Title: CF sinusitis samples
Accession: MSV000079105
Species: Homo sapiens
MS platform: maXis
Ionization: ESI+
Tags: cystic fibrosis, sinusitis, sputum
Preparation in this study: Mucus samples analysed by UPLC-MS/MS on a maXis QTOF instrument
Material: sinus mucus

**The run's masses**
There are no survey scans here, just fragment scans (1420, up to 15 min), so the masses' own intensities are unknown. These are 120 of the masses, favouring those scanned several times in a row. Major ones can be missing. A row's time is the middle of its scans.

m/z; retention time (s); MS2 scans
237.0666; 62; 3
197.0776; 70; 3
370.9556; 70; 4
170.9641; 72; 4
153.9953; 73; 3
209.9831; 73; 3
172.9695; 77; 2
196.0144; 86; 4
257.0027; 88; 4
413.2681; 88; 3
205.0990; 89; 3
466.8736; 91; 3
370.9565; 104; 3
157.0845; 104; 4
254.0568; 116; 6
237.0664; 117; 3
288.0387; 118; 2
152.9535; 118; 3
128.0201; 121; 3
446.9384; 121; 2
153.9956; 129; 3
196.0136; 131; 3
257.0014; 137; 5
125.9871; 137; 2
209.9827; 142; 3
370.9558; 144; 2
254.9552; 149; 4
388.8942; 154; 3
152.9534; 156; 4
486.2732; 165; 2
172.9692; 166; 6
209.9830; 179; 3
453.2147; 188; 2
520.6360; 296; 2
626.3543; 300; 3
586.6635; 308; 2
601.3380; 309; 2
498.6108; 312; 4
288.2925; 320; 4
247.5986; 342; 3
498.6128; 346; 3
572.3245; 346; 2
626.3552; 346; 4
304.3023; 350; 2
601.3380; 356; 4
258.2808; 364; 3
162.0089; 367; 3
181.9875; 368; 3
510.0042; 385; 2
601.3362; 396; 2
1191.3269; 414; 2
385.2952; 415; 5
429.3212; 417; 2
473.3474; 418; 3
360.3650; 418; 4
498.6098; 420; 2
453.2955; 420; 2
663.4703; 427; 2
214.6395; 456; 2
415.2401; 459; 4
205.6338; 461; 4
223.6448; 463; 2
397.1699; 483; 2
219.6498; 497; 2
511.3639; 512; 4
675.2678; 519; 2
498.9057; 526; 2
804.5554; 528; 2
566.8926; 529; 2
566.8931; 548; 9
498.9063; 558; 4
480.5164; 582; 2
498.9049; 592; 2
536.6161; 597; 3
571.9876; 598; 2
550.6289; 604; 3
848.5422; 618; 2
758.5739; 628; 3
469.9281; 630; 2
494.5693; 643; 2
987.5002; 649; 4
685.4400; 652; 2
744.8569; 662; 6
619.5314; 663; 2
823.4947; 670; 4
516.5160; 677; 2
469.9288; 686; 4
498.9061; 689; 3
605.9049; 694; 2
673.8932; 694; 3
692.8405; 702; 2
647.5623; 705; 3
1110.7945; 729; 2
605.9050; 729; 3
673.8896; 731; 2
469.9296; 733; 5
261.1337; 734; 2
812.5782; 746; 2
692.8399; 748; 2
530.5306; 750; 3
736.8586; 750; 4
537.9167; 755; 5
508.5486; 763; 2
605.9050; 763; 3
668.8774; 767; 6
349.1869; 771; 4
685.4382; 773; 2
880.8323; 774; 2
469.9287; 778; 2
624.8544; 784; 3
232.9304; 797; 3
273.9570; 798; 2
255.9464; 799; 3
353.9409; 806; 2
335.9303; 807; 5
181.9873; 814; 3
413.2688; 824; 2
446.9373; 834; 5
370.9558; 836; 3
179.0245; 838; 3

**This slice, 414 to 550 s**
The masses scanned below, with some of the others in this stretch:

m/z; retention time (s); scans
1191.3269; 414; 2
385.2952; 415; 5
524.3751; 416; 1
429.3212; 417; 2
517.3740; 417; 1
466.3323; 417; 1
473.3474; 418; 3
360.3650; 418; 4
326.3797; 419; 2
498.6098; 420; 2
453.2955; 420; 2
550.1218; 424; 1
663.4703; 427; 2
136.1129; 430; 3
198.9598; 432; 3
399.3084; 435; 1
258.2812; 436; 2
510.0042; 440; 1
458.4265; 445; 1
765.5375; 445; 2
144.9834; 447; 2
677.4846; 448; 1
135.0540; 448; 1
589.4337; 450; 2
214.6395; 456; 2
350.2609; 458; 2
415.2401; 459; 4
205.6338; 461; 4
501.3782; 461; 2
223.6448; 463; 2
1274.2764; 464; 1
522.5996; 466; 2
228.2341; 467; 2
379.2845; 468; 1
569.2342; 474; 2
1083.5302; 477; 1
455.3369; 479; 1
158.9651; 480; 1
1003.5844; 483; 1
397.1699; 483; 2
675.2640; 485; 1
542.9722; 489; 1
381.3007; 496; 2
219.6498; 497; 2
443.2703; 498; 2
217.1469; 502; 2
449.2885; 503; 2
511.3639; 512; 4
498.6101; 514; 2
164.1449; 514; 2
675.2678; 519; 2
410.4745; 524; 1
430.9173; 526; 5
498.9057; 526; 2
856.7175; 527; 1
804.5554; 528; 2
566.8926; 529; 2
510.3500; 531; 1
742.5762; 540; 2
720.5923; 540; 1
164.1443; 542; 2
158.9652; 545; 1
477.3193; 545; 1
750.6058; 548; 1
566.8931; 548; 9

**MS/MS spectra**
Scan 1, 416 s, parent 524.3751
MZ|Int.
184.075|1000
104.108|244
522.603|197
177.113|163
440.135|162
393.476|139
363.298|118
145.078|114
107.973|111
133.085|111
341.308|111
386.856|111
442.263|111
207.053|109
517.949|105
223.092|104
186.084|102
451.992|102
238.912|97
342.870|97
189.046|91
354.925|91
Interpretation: lysophosphatidylcholine; LPC 18:0; C26H54NO7P; [M+H]+.
Annotated peaks: 104.108 C5H14NO+; 184.075 C5H15NO4P+; 341.308 C21H41O3+ loss of C5H14NO4P

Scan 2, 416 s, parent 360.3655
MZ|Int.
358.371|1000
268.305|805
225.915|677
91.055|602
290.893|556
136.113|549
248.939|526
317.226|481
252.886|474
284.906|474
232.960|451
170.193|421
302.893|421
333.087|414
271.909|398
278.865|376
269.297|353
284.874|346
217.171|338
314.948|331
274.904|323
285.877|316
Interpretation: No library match. Formula: undetermined.

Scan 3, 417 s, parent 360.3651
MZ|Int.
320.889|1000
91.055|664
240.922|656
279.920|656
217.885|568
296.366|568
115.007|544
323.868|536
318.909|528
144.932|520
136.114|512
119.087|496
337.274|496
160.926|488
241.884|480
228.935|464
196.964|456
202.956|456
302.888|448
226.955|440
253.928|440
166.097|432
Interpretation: Tentative composition C25H46N+. Some main peaks are unassigned, so the spectrum may be mixed.

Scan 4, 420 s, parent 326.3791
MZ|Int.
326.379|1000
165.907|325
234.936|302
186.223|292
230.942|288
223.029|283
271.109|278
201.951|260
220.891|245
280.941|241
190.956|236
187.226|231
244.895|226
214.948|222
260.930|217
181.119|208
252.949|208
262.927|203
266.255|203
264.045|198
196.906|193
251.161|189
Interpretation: Tentative composition C22H48N+. A better scan would help confirm this. Some main peaks are unassigned, so the spectrum may be mixed.

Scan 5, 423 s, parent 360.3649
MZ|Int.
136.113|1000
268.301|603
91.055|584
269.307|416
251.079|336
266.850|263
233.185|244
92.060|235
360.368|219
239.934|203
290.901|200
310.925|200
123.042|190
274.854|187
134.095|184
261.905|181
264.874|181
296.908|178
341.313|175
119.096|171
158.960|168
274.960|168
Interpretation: Composition C25H46N+; not identified further. Some main peaks are unassigned, so the spectrum may be mixed.

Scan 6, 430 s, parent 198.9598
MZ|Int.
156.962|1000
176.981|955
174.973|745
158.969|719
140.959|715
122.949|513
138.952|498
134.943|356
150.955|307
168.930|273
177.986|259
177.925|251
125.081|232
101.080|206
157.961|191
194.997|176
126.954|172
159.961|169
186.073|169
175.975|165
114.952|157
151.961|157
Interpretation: Likely inorganic or metal-containing ion. Confidence 0.80.

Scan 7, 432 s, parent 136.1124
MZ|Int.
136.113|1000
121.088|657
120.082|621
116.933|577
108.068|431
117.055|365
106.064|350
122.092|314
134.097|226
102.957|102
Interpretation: Composition C9H14N+; not identified further. A better scan would help confirm this.

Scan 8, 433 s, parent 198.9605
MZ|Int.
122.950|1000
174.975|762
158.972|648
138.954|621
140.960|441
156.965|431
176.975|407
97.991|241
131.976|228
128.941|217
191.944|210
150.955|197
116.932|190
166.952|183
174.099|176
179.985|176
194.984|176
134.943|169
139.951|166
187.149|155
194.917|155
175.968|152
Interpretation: Likely inorganic or metal-containing ion. Confidence 0.65.

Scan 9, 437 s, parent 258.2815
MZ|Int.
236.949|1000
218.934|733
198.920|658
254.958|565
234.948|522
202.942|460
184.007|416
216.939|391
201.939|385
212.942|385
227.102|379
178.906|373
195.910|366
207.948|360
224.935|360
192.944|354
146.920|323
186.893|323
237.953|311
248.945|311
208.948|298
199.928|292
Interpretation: Tentative composition C16H36NO+. Some main peaks are unassigned, so the spectrum may be mixed.

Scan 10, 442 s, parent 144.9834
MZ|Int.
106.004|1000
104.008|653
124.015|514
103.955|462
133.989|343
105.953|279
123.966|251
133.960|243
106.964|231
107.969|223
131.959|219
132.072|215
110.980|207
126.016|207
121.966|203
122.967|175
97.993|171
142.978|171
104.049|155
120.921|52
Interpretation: Tentative composition C5H2N2NaS+. The call may need more than this one scan. Some main peaks are unassigned, so the spectrum may be mixed.

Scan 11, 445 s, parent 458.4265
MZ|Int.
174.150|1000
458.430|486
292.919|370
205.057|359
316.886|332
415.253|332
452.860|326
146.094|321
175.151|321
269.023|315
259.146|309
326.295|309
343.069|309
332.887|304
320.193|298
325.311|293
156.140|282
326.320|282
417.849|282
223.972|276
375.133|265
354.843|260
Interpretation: Tentative composition C27H56NO4+. A better scan would help confirm this. Some main peaks are unassigned, so the spectrum may be mixed.

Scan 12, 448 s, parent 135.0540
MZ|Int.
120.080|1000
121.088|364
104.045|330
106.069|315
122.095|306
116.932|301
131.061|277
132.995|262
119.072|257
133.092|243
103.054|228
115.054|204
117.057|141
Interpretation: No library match. Formula: undetermined.

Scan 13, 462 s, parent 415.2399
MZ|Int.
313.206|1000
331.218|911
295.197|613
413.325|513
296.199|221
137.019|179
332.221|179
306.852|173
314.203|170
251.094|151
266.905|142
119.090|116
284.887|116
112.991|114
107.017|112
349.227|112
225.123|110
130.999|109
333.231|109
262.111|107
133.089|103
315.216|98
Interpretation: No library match. Formula: undetermined.

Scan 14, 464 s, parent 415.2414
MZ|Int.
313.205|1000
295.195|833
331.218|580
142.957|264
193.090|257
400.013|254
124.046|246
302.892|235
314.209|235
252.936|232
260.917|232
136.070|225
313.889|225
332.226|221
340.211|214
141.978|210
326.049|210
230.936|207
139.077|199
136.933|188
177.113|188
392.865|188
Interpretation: Tentative composition C27H31N2O2+. Some main peaks are unassigned, so the spectrum may be mixed.

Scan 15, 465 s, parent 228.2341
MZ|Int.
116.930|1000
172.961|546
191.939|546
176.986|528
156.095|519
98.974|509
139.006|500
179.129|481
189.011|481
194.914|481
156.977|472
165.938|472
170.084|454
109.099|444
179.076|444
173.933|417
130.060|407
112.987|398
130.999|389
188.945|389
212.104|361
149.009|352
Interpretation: Tentative composition C14H30NO+. Some main peaks are unassigned, so the spectrum may be mixed.

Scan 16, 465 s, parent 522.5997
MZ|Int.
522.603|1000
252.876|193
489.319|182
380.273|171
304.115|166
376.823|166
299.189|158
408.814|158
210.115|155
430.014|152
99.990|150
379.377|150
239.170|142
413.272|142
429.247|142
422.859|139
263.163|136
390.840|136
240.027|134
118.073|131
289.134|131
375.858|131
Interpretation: Tentative composition C36H76N+. A better scan would help confirm this. Some main peaks are unassigned, so the spectrum may be mixed.

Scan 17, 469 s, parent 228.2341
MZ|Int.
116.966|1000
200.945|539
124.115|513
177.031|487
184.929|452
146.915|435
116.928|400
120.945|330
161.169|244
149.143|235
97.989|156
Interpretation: Tentative composition C14H30NO+. Some main peaks are unassigned, so the spectrum may be mixed.

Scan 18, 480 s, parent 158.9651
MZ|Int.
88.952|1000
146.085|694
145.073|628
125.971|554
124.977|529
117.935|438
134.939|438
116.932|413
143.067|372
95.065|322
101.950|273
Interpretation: Likely salt cluster ion. Confidence 0.65.

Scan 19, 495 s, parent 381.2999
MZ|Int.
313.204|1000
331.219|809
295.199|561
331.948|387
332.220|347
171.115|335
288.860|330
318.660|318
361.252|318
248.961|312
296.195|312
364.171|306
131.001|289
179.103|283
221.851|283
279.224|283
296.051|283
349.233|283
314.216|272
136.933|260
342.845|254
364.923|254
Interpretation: Tentative composition C21H42NaO4+. Another ion of the same compound would help confirm this. Some main peaks are unassigned, so the spectrum may be mixed.

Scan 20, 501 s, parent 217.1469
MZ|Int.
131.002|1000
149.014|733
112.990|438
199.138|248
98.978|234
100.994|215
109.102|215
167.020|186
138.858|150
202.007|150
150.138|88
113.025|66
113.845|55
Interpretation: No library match. Formula: undetermined.

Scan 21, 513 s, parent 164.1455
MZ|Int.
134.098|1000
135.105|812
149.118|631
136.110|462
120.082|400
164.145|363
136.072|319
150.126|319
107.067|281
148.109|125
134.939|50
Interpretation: Tentative composition C11H18N+. A better scan would help confirm this. Some main peaks are unassigned, so the spectrum may be mixed.

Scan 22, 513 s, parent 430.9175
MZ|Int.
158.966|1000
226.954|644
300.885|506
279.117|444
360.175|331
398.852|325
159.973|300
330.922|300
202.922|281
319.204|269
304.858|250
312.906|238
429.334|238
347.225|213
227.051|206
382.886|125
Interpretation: Likely salt cluster ion. Confidence 0.65.

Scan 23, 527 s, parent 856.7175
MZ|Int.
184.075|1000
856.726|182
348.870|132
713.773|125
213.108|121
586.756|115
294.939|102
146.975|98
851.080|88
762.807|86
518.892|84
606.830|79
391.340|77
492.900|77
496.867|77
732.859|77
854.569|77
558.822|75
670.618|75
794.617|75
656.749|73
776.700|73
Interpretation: Level 3: PC O-42:2 | C50H98NO7P | [M+H]+.
Annotated peaks: 184.075 C5H15NO4P+; 391.340 C29H43+; 856.726 precursor

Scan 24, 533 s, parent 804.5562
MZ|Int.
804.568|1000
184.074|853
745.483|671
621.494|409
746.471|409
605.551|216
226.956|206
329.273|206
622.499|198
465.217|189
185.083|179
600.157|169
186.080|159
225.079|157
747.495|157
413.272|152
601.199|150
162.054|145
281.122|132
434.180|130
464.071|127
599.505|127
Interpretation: Tentative composition C44H80NNaO8P+. Confidence 0.66. Class: Glycerophospholipids.
Annotated peaks: 162.054 C7H9NNaO2+; 225.079 C14H11NO2+•; 281.122 C21H15N+•; 329.273 C22H35NO+•; 413.272 C26H37O4+; 621.494 C41H65O4+; 745.483 C41H71NaO8P+ loss of C3H9N; 747.495 C41H73NaO8P+ loss of C3H7N

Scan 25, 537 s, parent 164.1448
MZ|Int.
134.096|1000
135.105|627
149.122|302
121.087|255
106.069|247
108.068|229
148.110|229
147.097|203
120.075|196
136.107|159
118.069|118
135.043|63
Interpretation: Composition C11H18N+; not identified further. A better scan would help confirm this. Some main peaks are unassigned, so the spectrum may be mixed.

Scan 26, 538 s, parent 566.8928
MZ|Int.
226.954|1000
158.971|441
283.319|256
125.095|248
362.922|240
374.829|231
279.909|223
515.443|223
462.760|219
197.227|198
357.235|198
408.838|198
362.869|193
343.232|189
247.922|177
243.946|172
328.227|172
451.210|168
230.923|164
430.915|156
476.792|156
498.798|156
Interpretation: Likely salt cluster ion. Confidence 0.65.

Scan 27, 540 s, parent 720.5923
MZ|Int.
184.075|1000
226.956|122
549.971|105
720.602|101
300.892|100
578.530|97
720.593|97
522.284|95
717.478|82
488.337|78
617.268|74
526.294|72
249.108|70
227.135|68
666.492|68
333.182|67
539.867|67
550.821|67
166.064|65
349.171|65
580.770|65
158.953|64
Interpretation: Level 3: PC O-32:0 | C40H82NO7P | [M+H]+. Only the total of carbons and double bonds is known.
Annotated peaks: 166.064 C5H13NO3P+; 184.075 C5H15NO4P+; 578.530 C33H73NO4P+ loss of C7H10O3; 720.593 precursor; 720.602 precursor

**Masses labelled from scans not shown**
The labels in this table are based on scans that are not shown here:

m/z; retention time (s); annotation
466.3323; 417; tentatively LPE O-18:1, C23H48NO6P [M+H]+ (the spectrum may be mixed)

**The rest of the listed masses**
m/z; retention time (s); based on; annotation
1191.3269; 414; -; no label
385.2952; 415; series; likely an ethoxylated polymer, in a series with steps of C2H4O
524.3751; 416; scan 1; LPC 18:0, C26H54NO7P [M+H]+
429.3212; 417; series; likely an ethoxylated polymer, in a series with steps of C2H4O
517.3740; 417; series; likely an ethoxylated polymer, in a series with steps of C2H4O
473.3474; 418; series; likely an ethoxylated polymer, in a series with steps of C2H4O
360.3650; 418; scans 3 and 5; tentatively C25H46N+ (the spectrum may be mixed)
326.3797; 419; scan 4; tentatively C22H48N+ (the spectrum may be mixed)
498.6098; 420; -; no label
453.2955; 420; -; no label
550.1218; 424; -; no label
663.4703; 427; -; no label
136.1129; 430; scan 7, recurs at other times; probably C9H14N+ (perhaps background, or a peak's tail)
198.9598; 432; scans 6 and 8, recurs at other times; probably an inorganic or metal-containing ion (perhaps background, or a peak's tail)
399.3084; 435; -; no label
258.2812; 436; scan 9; tentatively C16H36NO+ (the spectrum may be mixed)
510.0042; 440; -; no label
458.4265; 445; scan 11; tentatively C27H56NO4+ (the spectrum may be mixed)
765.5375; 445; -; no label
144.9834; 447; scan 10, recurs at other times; tentatively C5H2N2NaS+ (the spectrum may be mixed) (perhaps background, or a peak's tail)
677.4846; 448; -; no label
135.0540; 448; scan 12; no label
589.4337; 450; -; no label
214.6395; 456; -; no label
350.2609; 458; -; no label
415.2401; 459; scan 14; tentatively C27H31N2O2+ (the spectrum may be mixed)
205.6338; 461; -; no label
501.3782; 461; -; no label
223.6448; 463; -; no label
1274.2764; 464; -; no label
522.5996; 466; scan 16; tentatively C36H76N+ (the spectrum may be mixed)
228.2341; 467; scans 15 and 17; tentatively C14H30NO+ (the spectrum may be mixed)
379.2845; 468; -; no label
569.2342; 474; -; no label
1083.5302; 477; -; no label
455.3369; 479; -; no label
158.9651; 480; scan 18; probably a salt cluster ion
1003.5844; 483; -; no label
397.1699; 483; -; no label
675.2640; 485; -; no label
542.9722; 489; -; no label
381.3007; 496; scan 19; tentatively C21H42NaO4+ (the spectrum may be mixed)
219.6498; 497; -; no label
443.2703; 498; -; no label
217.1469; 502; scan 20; no label
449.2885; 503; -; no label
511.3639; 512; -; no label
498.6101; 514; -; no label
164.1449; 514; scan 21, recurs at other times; tentatively C11H18N+ (the spectrum may be mixed) (perhaps background, or a peak's tail)
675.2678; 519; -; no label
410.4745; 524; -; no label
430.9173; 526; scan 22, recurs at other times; probably a salt cluster ion (perhaps background, or a peak's tail)
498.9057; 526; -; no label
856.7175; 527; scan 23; PC O-42:2, C50H98NO7P [M+H]+
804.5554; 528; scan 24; tentatively C44H80NNaO8P+
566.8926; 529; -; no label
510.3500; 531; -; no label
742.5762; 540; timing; probably [M+Na]+ of the molecule that gives 720.5923 (PC O-32:0)
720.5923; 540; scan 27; PC O-32:0, C40H82NO7P [M+H]+
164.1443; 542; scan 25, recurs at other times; probably C11H18N+ (the spectrum may be mixed) (perhaps background, or a peak's tail)
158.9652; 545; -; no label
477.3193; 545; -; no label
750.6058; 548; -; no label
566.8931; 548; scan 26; probably a salt cluster ion

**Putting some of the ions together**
- At 540 s, 2 masses probably come from one molecule, PC O-32:0 (C40H82NO7P): 720.5923 [M+H]+ and 742.5762 [M+Na]+.